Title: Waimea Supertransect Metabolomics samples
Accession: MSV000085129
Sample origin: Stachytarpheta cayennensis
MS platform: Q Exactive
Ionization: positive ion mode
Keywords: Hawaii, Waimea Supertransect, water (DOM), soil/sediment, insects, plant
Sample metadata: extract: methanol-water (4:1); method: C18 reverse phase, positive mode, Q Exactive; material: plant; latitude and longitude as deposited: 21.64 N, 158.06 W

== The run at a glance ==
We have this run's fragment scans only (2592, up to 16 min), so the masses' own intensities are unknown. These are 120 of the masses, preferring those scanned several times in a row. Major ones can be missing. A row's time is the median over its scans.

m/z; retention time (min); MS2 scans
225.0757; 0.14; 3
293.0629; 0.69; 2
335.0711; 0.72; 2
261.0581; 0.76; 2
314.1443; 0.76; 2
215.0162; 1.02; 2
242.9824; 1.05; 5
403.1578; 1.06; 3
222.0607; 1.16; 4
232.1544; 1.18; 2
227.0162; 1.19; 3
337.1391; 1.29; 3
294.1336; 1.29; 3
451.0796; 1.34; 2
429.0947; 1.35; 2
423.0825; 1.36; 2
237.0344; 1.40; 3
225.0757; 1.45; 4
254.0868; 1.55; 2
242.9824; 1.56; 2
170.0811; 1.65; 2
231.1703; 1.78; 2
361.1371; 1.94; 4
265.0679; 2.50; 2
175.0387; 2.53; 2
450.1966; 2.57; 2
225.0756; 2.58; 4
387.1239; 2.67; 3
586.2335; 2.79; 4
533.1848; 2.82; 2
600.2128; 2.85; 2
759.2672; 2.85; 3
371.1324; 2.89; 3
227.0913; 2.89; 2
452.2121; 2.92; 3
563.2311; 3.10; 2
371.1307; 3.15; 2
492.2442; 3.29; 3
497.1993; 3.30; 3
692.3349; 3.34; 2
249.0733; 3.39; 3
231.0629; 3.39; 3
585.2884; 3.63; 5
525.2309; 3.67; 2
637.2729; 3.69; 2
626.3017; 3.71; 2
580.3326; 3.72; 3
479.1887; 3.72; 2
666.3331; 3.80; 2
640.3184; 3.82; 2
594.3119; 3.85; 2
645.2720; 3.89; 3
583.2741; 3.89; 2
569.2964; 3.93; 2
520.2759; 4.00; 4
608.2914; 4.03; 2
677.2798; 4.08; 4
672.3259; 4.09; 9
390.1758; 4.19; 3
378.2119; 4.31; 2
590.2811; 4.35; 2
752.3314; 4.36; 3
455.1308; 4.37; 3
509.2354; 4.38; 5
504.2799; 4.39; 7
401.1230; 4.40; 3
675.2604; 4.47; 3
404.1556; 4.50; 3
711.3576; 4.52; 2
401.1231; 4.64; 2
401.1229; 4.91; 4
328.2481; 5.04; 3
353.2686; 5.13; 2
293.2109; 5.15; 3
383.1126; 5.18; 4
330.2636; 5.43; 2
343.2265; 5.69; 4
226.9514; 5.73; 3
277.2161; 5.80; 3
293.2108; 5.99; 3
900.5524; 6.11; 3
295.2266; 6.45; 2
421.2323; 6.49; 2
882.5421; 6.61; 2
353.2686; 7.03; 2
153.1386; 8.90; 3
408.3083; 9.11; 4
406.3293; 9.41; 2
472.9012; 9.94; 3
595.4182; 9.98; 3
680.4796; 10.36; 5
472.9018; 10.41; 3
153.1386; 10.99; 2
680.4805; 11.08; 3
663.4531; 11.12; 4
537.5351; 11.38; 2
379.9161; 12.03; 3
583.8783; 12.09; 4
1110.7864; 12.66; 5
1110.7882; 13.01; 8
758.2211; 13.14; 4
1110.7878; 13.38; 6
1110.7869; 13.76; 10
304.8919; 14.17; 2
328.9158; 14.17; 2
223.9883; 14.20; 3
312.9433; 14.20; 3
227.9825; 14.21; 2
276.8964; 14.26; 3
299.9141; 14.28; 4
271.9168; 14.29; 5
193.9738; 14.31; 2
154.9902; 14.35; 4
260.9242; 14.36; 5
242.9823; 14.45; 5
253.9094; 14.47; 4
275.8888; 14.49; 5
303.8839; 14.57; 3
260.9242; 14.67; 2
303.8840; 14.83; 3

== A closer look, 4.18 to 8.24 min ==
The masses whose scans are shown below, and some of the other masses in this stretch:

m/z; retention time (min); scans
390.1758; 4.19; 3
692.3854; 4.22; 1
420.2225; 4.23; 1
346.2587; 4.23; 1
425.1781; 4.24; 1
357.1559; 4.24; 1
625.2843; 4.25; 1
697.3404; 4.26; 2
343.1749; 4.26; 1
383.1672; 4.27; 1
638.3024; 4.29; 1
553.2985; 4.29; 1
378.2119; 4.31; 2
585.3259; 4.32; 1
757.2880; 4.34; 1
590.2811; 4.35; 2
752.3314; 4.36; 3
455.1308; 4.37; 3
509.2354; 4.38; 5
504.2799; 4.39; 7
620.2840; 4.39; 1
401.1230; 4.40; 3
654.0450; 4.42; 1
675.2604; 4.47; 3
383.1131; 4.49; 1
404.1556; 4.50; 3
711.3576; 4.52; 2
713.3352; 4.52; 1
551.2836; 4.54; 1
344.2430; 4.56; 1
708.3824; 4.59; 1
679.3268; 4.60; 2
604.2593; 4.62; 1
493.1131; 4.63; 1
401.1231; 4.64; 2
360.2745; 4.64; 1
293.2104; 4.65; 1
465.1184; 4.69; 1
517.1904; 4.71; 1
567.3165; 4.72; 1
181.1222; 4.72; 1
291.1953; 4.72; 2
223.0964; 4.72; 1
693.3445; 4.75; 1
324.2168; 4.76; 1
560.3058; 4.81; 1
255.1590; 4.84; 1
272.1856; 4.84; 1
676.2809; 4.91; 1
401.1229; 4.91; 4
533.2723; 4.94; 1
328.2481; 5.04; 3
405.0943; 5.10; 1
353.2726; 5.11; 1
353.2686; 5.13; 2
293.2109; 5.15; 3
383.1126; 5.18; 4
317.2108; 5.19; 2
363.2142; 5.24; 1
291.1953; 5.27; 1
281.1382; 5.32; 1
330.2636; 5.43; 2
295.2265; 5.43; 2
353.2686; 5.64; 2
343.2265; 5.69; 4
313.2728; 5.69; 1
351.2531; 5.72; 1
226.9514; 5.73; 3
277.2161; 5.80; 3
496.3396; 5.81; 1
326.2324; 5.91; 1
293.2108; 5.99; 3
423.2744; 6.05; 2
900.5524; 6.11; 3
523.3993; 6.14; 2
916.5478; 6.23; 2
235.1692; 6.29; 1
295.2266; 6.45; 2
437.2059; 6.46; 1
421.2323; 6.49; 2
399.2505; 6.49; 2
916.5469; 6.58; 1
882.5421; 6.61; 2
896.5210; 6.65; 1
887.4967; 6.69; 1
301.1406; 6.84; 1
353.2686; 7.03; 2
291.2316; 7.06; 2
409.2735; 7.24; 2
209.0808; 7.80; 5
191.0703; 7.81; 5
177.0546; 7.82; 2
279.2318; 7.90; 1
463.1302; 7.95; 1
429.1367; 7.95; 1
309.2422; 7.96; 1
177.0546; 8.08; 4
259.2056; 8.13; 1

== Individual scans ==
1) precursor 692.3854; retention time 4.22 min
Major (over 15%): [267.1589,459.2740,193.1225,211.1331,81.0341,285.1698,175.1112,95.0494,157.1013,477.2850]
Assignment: Likely the lipid MGDG 24:4;O4 (C33H54O14, [M+NH4]+).
Peaks: m/z 285.1698 C15H25O5+; m/z 267.1589 C15H23O4+; m/z 211.1331 C12H19O3+; m/z 193.1225 C12H17O2+; m/z 175.1112 C12H15O+; m/z 157.1013 C12H13+; m/z 95.0494 C6H7O+; m/z 81.0341 C5H5O+

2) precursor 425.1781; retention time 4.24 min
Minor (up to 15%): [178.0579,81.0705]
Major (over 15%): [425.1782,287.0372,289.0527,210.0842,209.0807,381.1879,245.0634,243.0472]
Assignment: Likely formula C19H30O9 ([M+Na]+, ion C19H30NaO9+).
Peaks: m/z 425.1782 C19H30NaO9+ (precursor); m/z 381.1879 C18H30NaO7+ loss of CO2; m/z 289.0527 C9H14NaO9+; m/z 287.0372 C9H12NaO9+; m/z 245.0634 C8H14NaO7+; m/z 243.0472 C8H12NaO7+; m/z 209.0807 C11H13O4+; m/z 81.0705 C6H9+
Possible structures for C19H30O9 [M+Na]+ (probability): C=CC(C)(CCC=C(C)C)OC1OC(COC(=O)CC(=O)O)C(O)C(O)C1O: 0.30; CC(C)=CCCC(C)=CCOC1OC(COC(=O)CC(=O)O)C(O)C(O)C1O: 0.27; not listed: 0.43

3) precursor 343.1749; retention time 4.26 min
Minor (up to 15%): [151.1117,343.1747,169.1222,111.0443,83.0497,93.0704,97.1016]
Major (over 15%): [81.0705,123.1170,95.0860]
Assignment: The ion is C17H27O7+.
Peaks: m/z 343.1747 C17H27O7+ (precursor); m/z 169.1222 C10H17O2+; m/z 151.1117 C10H15O+; m/z 123.1170 C9H15+; m/z 111.0443 C6H7O2+; m/z 97.1016 C7H13+; m/z 95.0860 C7H11+; m/z 93.0704 C7H9+; m/z 83.0497 C5H7O+; m/z 81.0705 C6H9+

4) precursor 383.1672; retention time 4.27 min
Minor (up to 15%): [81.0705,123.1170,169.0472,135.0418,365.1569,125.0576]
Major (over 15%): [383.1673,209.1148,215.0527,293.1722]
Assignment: Likely formula C17H28O8 ([M+Na]+, ion C17H28NaO8+).
Peaks: m/z 383.1673 C17H28NaO8+ (precursor); m/z 365.1569 C17H26NaO7+ loss of H2O; m/z 293.1722 C15H26NaO4+ loss of C2H2O4; m/z 215.0527 C7H12NaO6+; m/z 209.1148 C10H18NaO3+; m/z 169.0472 C6H10NaO4+; m/z 135.0418 C6H8NaO2+; m/z 125.0576 C5H10NaO2+; m/z 123.1170 C9H15+; m/z 81.0705 C6H9+

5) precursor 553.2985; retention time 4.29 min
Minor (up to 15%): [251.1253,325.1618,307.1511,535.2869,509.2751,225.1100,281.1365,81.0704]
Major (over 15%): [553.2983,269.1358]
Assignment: Best ion formula, uncertain: C27H46NaO10+.
Peaks: m/z 553.2983 C27H46NaO10+ (precursor); m/z 325.1618 C15H26NaO6+; m/z 307.1511 C15H24NaO5+; m/z 281.1365 C13H22NaO5+; m/z 269.1358 C12H22NaO5+; m/z 251.1253 C12H20NaO4+; m/z 225.1100 C10H18NaO4+; m/z 81.0704 C6H9+

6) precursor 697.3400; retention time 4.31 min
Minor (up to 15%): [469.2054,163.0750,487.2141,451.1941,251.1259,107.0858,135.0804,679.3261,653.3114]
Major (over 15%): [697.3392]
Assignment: Appears at about the same time as scan 1, and together they fit one molecule, C33H54O14, as [M+NH4]+ there and [M+Na]+ here. A weak lead: MGDG 24:4;O4, C33H54O14, [M+Na]+. Another ion of the same compound would help confirm this.
Peaks: m/z 697.3392 C33H54NaO14+ (precursor); m/z 469.2054 C21H34NaO10+; m/z 451.1941 C21H32NaO9+; m/z 251.1259 C12H20NaO4+; m/z 163.0750 C10H11O2+; m/z 135.0804 C9H11O+; m/z 107.0858 C8H11+

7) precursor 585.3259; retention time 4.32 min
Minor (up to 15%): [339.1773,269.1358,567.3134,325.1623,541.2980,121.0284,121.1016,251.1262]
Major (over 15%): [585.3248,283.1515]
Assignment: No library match. Candidate ion formulas, none certain: C28H50NaO11+ 0.33. By mass alone: 121.1016 C9H13+.

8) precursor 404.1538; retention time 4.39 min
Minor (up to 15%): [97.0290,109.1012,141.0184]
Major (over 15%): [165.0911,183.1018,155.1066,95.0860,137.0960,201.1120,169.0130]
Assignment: Likely formula C17H22O10 ([M+NH4]+, ion C17H26NO10+).
Peaks: m/z 201.1120 C10H17O4+; m/z 183.1018 C10H15O3+; m/z 169.0130 C7H5O5+; m/z 165.0911 C10H13O2+; m/z 155.1066 C9H15O2+; m/z 141.0184 C6H5O4+; m/z 137.0960 C9H13O+; m/z 109.1012 C8H13+; m/z 97.0290 C5H5O2+; m/z 95.0860 C7H11+

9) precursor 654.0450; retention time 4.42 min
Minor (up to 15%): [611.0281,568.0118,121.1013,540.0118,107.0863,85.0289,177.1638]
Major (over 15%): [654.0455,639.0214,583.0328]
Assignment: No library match. No confident formula. By mass alone: 121.1013 C9H13+, 85.0289 C4H5O2+.

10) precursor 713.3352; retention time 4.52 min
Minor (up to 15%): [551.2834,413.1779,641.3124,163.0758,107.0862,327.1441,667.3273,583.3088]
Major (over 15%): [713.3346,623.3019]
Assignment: Likely formula C33H54O15 ([M+Na]+, ion C33H54NaO15+). Another ion of the same compound would help confirm this.
Peaks: m/z 713.3346 C33H54NaO15+ (precursor); m/z 583.3088 C28H48NaO11+; m/z 551.2834 C27H44NaO10+; m/z 413.1779 C18H30NaO9+; m/z 327.1441 C16H23O7+; m/z 163.0758 C10H11O2+; m/z 107.0862 C8H11+

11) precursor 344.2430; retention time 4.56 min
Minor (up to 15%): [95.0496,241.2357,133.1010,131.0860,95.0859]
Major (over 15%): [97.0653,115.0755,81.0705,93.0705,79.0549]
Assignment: Likely formula C18H30O5 ([M+NH4]+, ion C18H34NO5+).
Peaks: m/z 133.1010 C10H13+; m/z 131.0860 C10H11+; m/z 115.0755 C6H11O2+; m/z 97.0653 C6H9O+; m/z 95.0859 C7H11+; m/z 95.0496 C6H7O+; m/z 93.0705 C7H9+; m/z 81.0705 C6H9+; m/z 79.0549 C6H7+

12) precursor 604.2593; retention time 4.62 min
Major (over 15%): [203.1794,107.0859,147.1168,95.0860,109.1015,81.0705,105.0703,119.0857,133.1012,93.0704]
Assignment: Likely formula C27H38O14 ([M+NH4]+, ion C27H42NO14+).
Peaks: m/z 203.1794 C15H23+; m/z 147.1168 C11H15+; m/z 133.1012 C10H13+; m/z 119.0857 C9H11+; m/z 109.1015 C8H13+; m/z 107.0859 C8H11+; m/z 105.0703 C8H9+; m/z 95.0860 C7H11+; m/z 93.0704 C7H9+; m/z 81.0705 C6H9+

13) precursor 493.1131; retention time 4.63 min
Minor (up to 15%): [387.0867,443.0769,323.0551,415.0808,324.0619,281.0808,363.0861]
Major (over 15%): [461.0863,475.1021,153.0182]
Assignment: The ion is C26H21O10+.
Peaks: m/z 475.1021 C26H19O9+ loss of H2O; m/z 461.0863 C25H17O9+ loss of CH4O; m/z 443.0769 C25H15O8+; m/z 415.0808 C24H15O7+ loss of C2H6O3; m/z 387.0867 C23H15O6+; m/z 363.0861 C21H15O6+; m/z 323.0551 C18H11O6+; m/z 281.0808 C17H13O4+; m/z 153.0182 C7H5O4+

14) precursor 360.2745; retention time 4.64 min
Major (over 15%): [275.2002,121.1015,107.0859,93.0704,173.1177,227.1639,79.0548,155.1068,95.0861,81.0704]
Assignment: The ion is C19H38NO5+.
Peaks: m/z 275.2002 C18H27O2+; m/z 227.1639 C13H23O3+; m/z 173.1177 C9H17O3+; m/z 155.1068 C9H15O2+; m/z 121.1015 C9H13+; m/z 107.0859 C8H11+; m/z 95.0861 C7H11+; m/z 93.0704 C7H9+; m/z 81.0704 C6H9+; m/z 79.0548 C6H7+

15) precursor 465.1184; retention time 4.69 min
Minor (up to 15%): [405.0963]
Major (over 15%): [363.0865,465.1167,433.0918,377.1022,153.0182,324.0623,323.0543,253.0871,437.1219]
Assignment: The ion is C25H21O9+.
Peaks: m/z 465.1167 C25H21O9+ (precursor); m/z 433.0918 C24H17O8+ loss of CH4O; m/z 377.1022 C22H17O6+ loss of C3H4O3; m/z 363.0865 C21H15O6+; m/z 253.0871 C16H13O3+; m/z 153.0182 C7H5O4+

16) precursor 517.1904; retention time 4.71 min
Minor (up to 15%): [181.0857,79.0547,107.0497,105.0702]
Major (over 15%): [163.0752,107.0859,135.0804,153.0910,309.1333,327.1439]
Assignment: Best ion formula, uncertain: C23H33O13+.
Peaks: m/z 327.1439 C16H23O7+; m/z 309.1333 C16H21O6+; m/z 181.0857 C10H13O3+; m/z 163.0752 C10H11O2+; m/z 153.0910 C9H13O2+; m/z 135.0804 C9H11O+; m/z 107.0859 C8H11+; m/z 107.0497 C7H7O+; m/z 105.0702 C8H9+; m/z 79.0547 C6H7+

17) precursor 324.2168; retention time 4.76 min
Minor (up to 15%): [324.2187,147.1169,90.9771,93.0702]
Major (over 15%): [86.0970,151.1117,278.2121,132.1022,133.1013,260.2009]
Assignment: C18H29NO4, [M+H]+: JA-L-Ile or an isomer (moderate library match). CCC=CCC1C(=O)CCC1CC(=O)NC(C(=O)O)C(C)CC.
Peaks: m/z 324.2187 C18H30NO4+ (precursor); m/z 278.2121 C17H28NO2+ loss of CH2O2; m/z 260.2009 C17H26NO+ loss of CH2O2 + H2O; m/z 151.1117 C10H15O+; m/z 147.1169 C11H15+; m/z 133.1013 C10H13+; m/z 132.1022 C6H14NO2+; m/z 93.0702 C7H9+; m/z 86.0970 C5H12N+

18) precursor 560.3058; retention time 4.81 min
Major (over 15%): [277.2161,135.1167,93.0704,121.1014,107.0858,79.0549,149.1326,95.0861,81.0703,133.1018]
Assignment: Likely formula C27H42O11 ([M+NH4]+, ion C27H46NO11+). Likely class: Fatty Acyls.
Peaks: m/z 277.2161 C18H29O2+; m/z 149.1326 C11H17+; m/z 135.1167 C10H15+; m/z 133.1018 C10H13+; m/z 121.1014 C9H13+; m/z 107.0858 C8H11+; m/z 95.0861 C7H11+; m/z 93.0704 C7H9+; m/z 81.0703 C6H9+; m/z 79.0549 C6H7+

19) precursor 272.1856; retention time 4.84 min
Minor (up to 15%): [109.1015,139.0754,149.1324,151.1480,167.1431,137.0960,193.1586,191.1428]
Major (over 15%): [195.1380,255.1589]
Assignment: The ion is C14H26NO4+.
Peaks: m/z 255.1589 C14H23O4+ loss of NH3; m/z 195.1380 C12H19O2+ loss of C2H7NO2; m/z 151.1480 C11H19+; m/z 149.1324 C11H17+; m/z 139.0754 C8H11O2+; m/z 109.1015 C8H13+

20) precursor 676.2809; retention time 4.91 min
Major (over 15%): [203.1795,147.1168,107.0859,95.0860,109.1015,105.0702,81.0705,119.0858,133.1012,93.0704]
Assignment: Likely formula C30H42O16 ([M+NH4]+, ion C30H46NO16+).
Peaks: m/z 203.1795 C15H23+; m/z 147.1168 C11H15+; m/z 133.1012 C10H13+; m/z 119.0858 C9H11+; m/z 109.1015 C8H13+; m/z 107.0859 C8H11+; m/z 105.0702 C8H9+; m/z 95.0860 C7H11+; m/z 93.0704 C7H9+; m/z 81.0705 C6H9+

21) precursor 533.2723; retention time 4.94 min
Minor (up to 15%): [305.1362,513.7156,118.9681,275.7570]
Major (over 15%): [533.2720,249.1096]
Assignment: The ion is C27H42NaO9+.
Peaks: m/z 533.2720 C27H42NaO9+ (precursor); m/z 305.1362 C15H22NaO5+; m/z 249.1096 C12H18NaO4+

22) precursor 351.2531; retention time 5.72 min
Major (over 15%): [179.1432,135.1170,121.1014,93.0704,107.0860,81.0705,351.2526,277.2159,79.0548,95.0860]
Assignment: The ion is C21H35O4+.
Peaks: m/z 351.2526 C21H35O4+ (precursor); m/z 277.2159 C18H29O2+ loss of C3H6O2; m/z 179.1432 C12H19O+; m/z 135.1170 C10H15+; m/z 121.1014 C9H13+; m/z 107.0860 C8H11+; m/z 95.0860 C7H11+; m/z 93.0704 C7H9+; m/z 81.0705 C6H9+; m/z 79.0548 C6H7+

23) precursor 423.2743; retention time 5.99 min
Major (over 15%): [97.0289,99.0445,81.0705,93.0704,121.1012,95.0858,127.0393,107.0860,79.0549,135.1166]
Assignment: The ion is C24H39O6+.
Peaks: m/z 135.1166 C10H15+; m/z 127.0393 C6H7O3+; m/z 121.1012 C9H13+; m/z 107.0860 C8H11+; m/z 99.0445 C5H7O2+; m/z 97.0289 C5H5O2+; m/z 95.0858 C7H11+; m/z 93.0704 C7H9+; m/z 81.0705 C6H9+; m/z 79.0549 C6H7+

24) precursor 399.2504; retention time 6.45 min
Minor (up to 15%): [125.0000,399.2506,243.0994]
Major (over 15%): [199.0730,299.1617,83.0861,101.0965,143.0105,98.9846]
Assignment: [M+H]+ of Tri(butoxyethyl)phosphate (C18H39O7P); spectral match. CCCCOCCOP(=O)(OCCOCCCC)OCCOCCCC. Compound class: Organic acids and derivatives > Organic phosphoric acids and derivatives.
Peaks: m/z 399.2506 C18H40O7P+ (precursor); m/z 299.1617 C12H28O6P+ from *OP(=O)(OCCOCCCC)OCCOCCCC; m/z 243.0994 C8H20O6P+; m/z 199.0730 C6H16O5P+; m/z 143.0105 C2H8O5P+; m/z 125.0000 C2H6O4P+; m/z 101.0965 C6H13O+ from *CCOCCCC; m/z 98.9846 H4O4P+; m/z 83.0861 C6H11+

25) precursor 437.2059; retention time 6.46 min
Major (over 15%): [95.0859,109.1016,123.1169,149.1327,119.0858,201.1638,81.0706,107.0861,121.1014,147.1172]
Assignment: Appears at about the same time as scan 24, and the two masses fit one molecule, C18H39O7P, as [M+H]+ there and [M+K]+ here. Going by this scan only: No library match. No confident formula. By mass alone: 149.1327 C11H17+, 147.1172 C11H15+, 123.1169 C9H15+, 121.1014 C9H13+, 119.0858 C9H11+, 109.1016 C8H13+, 107.0861 C8H11+, 95.0859 C7H11+.

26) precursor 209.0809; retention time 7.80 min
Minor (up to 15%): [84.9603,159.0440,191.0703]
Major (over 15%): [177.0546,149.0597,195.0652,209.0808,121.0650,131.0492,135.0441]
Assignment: The ion is C11H13O4+.
Peaks: m/z 209.0808 C11H13O4+ (precursor); m/z 195.0652 C10H11O4+ loss of CH2; m/z 191.0703 C11H11O3+ loss of H2O; m/z 177.0546 C10H9O3+ loss of CH4O; m/z 159.0440 C10H7O2+; m/z 149.0597 C9H9O2+ loss of C2H4O2; m/z 135.0441 C8H7O2+ loss of C3H6O2; m/z 131.0492 C9H7O+ loss of C2H6O3; m/z 121.0650 C8H9O+ loss of C3H4O3

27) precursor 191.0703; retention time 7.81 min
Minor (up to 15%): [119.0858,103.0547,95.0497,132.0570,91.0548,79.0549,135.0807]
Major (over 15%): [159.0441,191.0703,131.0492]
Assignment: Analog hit: Sinapyl alcohol | COc1cc(C=CCO)cc(OC)c1O | [M+H-H2O]+ | delta -2.0157 | -H2. Ion formula C11H11O3+. The formula is firmer than the structure.
Peaks: m/z 191.0703 C11H11O3+ (precursor); m/z 159.0441 C10H7O2+ loss of CH4O; m/z 135.0807 C9H11O+ loss of C2O2; m/z 131.0492 C9H7O+ loss of C2H4O2; m/z 119.0858 C9H11+ loss of C2O3; m/z 103.0547 C8H7+ loss of C3H4O3; m/z 95.0497 C6H7O+ loss of C5H4O2; m/z 91.0548 C7H7+; m/z 79.0549 C6H7+

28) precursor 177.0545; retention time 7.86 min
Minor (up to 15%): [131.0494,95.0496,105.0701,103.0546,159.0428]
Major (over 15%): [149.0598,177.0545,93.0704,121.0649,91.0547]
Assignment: The ion is C10H9O3+. Likely class: Benzofurans.
Peaks: m/z 177.0545 C10H9O3+ (precursor); m/z 149.0598 C9H9O2+ loss of CO; m/z 131.0494 C9H7O+ loss of CH2O2; m/z 121.0649 C8H9O+ loss of C2O2; m/z 105.0701 C8H9+ loss of C2O3; m/z 95.0496 C6H7O+ loss of C4H2O2; m/z 93.0704 C7H9+ loss of C3O3; m/z 91.0547 C7H7+ loss of C3H2O3

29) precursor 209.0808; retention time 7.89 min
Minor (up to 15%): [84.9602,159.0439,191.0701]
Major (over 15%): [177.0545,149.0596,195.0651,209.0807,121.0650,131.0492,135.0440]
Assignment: The ion is C11H13O4+.
Peaks: m/z 209.0807 C11H13O4+ (precursor); m/z 195.0651 C10H11O4+ loss of CH2; m/z 191.0701 C11H11O3+ loss of H2O; m/z 177.0545 C10H9O3+ loss of CH4O; m/z 159.0439 C10H7O2+; m/z 149.0596 C9H9O2+ loss of C2H4O2; m/z 135.0440 C8H7O2+ loss of C3H6O2; m/z 131.0492 C9H7O+ loss of C2H6O3; m/z 121.0650 C8H9O+ loss of C3H4O3

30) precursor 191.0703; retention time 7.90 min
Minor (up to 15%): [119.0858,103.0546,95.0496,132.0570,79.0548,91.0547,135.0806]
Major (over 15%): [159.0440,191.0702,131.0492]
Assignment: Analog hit: Sinapyl alcohol | COc1cc(C=CCO)cc(OC)c1O | [M+H-H2O]+ | delta -2.0157 | -H2. Ion formula C11H11O3+. Treat the relationship as a lead only.
Peaks: m/z 191.0702 C11H11O3+ (precursor); m/z 159.0440 C10H7O2+ loss of CH4O; m/z 135.0806 C9H11O+ loss of C2O2; m/z 131.0492 C9H7O+ loss of C2H4O2; m/z 119.0858 C9H11+ loss of C2O3; m/z 103.0546 C8H7+ loss of C3H4O3; m/z 95.0496 C6H7O+ loss of C5H4O2; m/z 91.0547 C7H7+; m/z 79.0548 C6H7+

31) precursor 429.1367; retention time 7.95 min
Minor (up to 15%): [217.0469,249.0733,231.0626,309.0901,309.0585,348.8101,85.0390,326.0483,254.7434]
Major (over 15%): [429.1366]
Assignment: The ion is C17H26NaO11+.
Peaks: m/z 429.1366 C17H26NaO11+ (precursor); m/z 309.0585 C12H14NaO8+; m/z 249.0733 C11H14NaO5+; m/z 231.0626 C11H12NaO4+; m/z 217.0469 C10H10NaO4+

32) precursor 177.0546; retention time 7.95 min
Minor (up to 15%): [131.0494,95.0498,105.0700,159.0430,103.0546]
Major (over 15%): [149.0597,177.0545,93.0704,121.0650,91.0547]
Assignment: The ion is C10H9O3+. Likely class: Benzofurans.
Peaks: m/z 177.0545 C10H9O3+ (precursor); m/z 149.0597 C9H9O2+ loss of CO; m/z 131.0494 C9H7O+ loss of CH2O2; m/z 121.0650 C8H9O+ loss of C2O2; m/z 105.0700 C8H9+ loss of C2O3; m/z 95.0498 C6H7O+ loss of C4H2O2; m/z 93.0704 C7H9+ loss of C3O3; m/z 91.0547 C7H7+ loss of C3H2O3

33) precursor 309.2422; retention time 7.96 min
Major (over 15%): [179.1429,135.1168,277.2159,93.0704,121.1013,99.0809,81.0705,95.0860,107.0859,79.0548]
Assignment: Likely the lipid FA 18:3;O methyl ester (C19H32O3, [M+H]+).
Peaks: m/z 277.2159 C18H29O2+ loss of CH4O; m/z 179.1429 C12H19O+; m/z 135.1168 C10H15+; m/z 121.1013 C9H13+; m/z 107.0859 C8H11+; m/z 99.0809 C6H11O+; m/z 95.0860 C7H11+; m/z 93.0704 C7H9+; m/z 81.0705 C6H9+; m/z 79.0548 C6H7+

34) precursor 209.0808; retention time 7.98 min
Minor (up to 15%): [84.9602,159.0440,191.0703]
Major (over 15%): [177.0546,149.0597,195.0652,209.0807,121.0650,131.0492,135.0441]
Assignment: The ion is C11H13O4+.
Peaks: m/z 209.0807 C11H13O4+ (precursor); m/z 195.0652 C10H11O4+ loss of CH2; m/z 191.0703 C11H11O3+ loss of H2O; m/z 177.0546 C10H9O3+ loss of CH4O; m/z 159.0440 C10H7O2+; m/z 149.0597 C9H9O2+ loss of C2H4O2; m/z 135.0441 C8H7O2+ loss of C3H6O2; m/z 131.0492 C9H7O+ loss of C2H6O3; m/z 121.0650 C8H9O+ loss of C3H4O3

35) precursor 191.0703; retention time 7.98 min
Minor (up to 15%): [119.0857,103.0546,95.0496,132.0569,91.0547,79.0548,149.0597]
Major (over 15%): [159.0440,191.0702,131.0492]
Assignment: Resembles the [M+H-H2O]+ spectrum of Sinapyl alcohol (COc1cc(C=CCO)cc(OC)c1O, m/z 193.0859); the precursor differs by -H2. That gives C11H11O3+. The formula is firmer than the structure.
Peaks: m/z 191.0702 C11H11O3+ (precursor); m/z 159.0440 C10H7O2+ loss of CH4O; m/z 149.0597 C9H9O2+ loss of C2H2O; m/z 131.0492 C9H7O+ loss of C2H4O2; m/z 119.0857 C9H11+ loss of C2O3; m/z 103.0546 C8H7+ loss of C3H4O3; m/z 95.0496 C6H7O+ loss of C5H4O2; m/z 91.0547 C7H7+; m/z 79.0548 C6H7+

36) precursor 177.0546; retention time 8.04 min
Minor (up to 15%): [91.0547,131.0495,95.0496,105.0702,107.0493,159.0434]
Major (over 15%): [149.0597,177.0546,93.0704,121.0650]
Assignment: The ion is C10H9O3+. Likely class: Benzofurans.
Peaks: m/z 177.0546 C10H9O3+ (precursor); m/z 149.0597 C9H9O2+ loss of CO; m/z 131.0495 C9H7O+ loss of CH2O2; m/z 121.0650 C8H9O+ loss of C2O2; m/z 107.0493 C7H7O+ loss of C3H2O2; m/z 105.0702 C8H9+ loss of C2O3; m/z 95.0496 C6H7O+ loss of C4H2O2; m/z 93.0704 C7H9+ loss of C3O3; m/z 91.0547 C7H7+ loss of C3H2O3

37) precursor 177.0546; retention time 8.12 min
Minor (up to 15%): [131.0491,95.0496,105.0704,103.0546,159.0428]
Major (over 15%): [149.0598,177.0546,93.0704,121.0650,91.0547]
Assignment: The ion is C10H9O3+. Likely class: Benzofurans.
Peaks: m/z 177.0546 C10H9O3+ (precursor); m/z 149.0598 C9H9O2+ loss of CO; m/z 131.0491 C9H7O+ loss of CH2O2; m/z 121.0650 C8H9O+ loss of C2O2; m/z 105.0704 C8H9+ loss of C2O3; m/z 103.0546 C8H7+ loss of C2H2O3; m/z 95.0496 C6H7O+ loss of C4H2O2; m/z 93.0704 C7H9+ loss of C3O3; m/z 91.0547 C7H7+ loss of C3H2O3

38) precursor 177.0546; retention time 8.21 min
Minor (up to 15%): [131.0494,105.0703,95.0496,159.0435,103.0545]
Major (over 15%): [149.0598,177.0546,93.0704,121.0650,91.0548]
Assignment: The ion is C10H9O3+. Likely class: Benzofurans.
Peaks: m/z 177.0546 C10H9O3+ (precursor); m/z 149.0598 C9H9O2+ loss of CO; m/z 131.0494 C9H7O+ loss of CH2O2; m/z 121.0650 C8H9O+ loss of C2O2; m/z 105.0703 C8H9+ loss of C2O3; m/z 95.0496 C6H7O+ loss of C4H2O2; m/z 93.0704 C7H9+ loss of C3O3; m/z 91.0548 C7H7+ loss of C3H2O3

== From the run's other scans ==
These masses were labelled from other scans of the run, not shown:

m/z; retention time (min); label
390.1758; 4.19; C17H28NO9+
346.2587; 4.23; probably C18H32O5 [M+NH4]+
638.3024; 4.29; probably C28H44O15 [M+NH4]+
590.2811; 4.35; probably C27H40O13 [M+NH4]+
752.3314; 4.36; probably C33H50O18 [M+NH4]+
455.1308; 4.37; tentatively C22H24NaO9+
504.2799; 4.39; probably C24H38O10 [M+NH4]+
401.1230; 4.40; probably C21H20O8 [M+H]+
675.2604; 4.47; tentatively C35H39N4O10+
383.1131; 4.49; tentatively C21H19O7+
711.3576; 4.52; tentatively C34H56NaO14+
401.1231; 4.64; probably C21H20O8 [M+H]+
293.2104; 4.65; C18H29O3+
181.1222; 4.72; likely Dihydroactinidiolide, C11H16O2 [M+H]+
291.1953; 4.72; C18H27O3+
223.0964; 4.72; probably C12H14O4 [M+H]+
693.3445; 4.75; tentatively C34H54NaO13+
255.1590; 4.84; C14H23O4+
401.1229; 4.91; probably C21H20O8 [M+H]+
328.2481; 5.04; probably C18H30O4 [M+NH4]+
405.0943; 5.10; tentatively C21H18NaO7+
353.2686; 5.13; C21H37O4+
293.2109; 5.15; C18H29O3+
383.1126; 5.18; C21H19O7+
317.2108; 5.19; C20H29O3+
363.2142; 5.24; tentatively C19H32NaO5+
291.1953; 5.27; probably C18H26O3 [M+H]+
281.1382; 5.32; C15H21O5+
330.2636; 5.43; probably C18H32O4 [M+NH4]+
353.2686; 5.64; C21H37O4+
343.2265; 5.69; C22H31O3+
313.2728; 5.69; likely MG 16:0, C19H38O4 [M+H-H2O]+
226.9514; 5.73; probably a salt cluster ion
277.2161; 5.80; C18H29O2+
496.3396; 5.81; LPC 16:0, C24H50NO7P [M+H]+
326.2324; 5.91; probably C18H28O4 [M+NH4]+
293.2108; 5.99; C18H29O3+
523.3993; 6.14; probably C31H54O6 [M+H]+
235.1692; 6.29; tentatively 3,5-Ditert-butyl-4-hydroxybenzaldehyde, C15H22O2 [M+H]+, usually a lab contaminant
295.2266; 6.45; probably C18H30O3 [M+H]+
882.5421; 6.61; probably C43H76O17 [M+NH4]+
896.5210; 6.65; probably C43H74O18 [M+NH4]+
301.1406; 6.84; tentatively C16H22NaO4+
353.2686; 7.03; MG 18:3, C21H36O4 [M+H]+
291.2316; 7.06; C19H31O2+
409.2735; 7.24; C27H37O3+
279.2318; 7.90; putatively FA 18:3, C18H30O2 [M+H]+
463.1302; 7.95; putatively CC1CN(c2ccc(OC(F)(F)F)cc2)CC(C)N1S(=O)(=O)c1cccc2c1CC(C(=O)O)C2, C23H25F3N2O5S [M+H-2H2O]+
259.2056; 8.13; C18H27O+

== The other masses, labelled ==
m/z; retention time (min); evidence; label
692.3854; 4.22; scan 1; likely MGDG 24:4;O4, C33H54O14 [M+NH4]+
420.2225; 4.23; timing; probably [M+NH4]+ of the molecule that gives 425.1781 (C19H30O9)
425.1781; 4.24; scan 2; probably C19H30O9 [M+Na]+
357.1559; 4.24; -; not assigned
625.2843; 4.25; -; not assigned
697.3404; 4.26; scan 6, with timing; probably [M+Na]+ of the molecule that gives 692.3854 (likely MGDG 24:4;O4)
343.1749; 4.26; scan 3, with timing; probably [M+H-H2O]+ of the molecule that gives 383.1672 (C17H28O8)
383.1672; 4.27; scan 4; probably C17H28O8 [M+Na]+
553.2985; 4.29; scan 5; tentatively C27H46NaO10+
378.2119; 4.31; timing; probably [M+NH4]+ of the molecule that gives 383.1672 (C17H28O8)
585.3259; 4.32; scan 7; not assigned
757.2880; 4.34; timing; probably [M+Na]+ of the molecule that gives 752.3314 (C33H50O18)
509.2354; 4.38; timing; probably [M+Na]+ of the molecule that gives 504.2799 (C24H38O10)
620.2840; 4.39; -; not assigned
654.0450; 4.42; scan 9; not assigned
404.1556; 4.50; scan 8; probably C17H22O10 [M+NH4]+
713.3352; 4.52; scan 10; probably C33H54O15 [M+Na]+
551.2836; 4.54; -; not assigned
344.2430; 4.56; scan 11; probably C18H30O5 [M+NH4]+
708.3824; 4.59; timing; probably [M+NH4]+ of the molecule that gives 713.3352 (C33H54O15)
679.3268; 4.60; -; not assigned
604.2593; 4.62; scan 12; probably C27H38O14 [M+NH4]+
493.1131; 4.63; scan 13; C26H21O10+
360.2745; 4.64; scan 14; C19H38NO5+
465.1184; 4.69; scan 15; C25H21O9+
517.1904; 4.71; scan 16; tentatively C23H33O13+
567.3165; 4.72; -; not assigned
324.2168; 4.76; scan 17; tentatively JA-L-Ile or an isomer, C18H29NO4 [M+H]+
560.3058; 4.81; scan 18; probably C27H42O11 [M+NH4]+
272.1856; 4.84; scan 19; C14H26NO4+
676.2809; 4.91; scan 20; probably C30H42O16 [M+NH4]+
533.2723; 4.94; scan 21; C27H42NaO9+
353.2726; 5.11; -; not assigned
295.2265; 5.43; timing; probably [M+H-H2O]+ of the molecule that gives 330.2636 (C18H32O4)
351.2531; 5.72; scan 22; C21H35O4+
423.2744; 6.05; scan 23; C24H39O6+
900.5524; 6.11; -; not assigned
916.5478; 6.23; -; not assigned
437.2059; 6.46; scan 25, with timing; probably [M+K]+ of the molecule that gives 399.2505 (putatively Tri(butoxyethyl)phosphate), usually a lab contaminant
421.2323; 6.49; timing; probably [M+Na]+ of the molecule that gives 399.2505 (putatively Tri(butoxyethyl)phosphate), usually a lab contaminant
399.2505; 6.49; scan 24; putatively Tri(butoxyethyl)phosphate, C18H39O7P [M+H]+, usually a lab contaminant
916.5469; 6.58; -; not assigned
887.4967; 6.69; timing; probably [M+Na]+ of the molecule that gives 882.5421 (C43H76O17)
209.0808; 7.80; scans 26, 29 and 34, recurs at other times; C11H13O4+ (perhaps background, or a peak's tail)
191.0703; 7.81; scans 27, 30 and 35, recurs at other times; C11H11O3+ (perhaps background, or a peak's tail)
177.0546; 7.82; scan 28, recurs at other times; C10H9O3+ (perhaps background, or a peak's tail)
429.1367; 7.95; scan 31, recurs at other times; C17H26NaO11+ (perhaps background, or a peak's tail)
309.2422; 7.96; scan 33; likely FA 18:3;O methyl ester, C19H32O3 [M+H]+
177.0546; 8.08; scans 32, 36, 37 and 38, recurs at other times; C10H9O3+ (perhaps background, or a peak's tail)

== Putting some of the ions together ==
- At 4.22 min, 2 masses probably come from one molecule, likely MGDG 24:4;O4 (C33H54O14): 692.3854 [M+NH4]+ and 697.3404 [M+Na]+.
- At 4.24 min, 2 masses probably come from one molecule, C19H30O9: 425.1781 [M+Na]+ and 420.2225 [M+NH4]+.
- At 4.27 min, 3 masses probably come from one molecule, C17H28O8: 383.1672 [M+Na]+, 378.2119 [M+NH4]+ and 343.1749 [M+H-H2O]+.
- At 4.36 min, 2 masses probably come from one molecule, C33H50O18: 752.3314 [M+NH4]+ and 757.2880 [M+Na]+.
- At 4.39 min, 2 masses probably come from one molecule, C24H38O10: 504.2799 [M+NH4]+ and 509.2354 [M+Na]+.
- At 4.52 min, 2 masses probably come from one molecule, C33H54O15: 713.3352 [M+Na]+ and 708.3824 [M+NH4]+.
- At 5.43 min, 2 masses probably come from one molecule, C18H32O4: 330.2636 [M+NH4]+ and 295.2265 [M+H-H2O]+.
- At 6.49 min, 3 masses probably come from one molecule, putatively Tri(butoxyethyl)phosphate (C18H39O7P), usually a lab contaminant: 399.2505 [M+H]+, 421.2323 [M+Na]+ and 437.2059 [M+K]+.
- At 6.61 min, 2 masses probably come from one molecule, C43H76O17: 882.5421 [M+NH4]+ and 887.4967 [M+Na]+.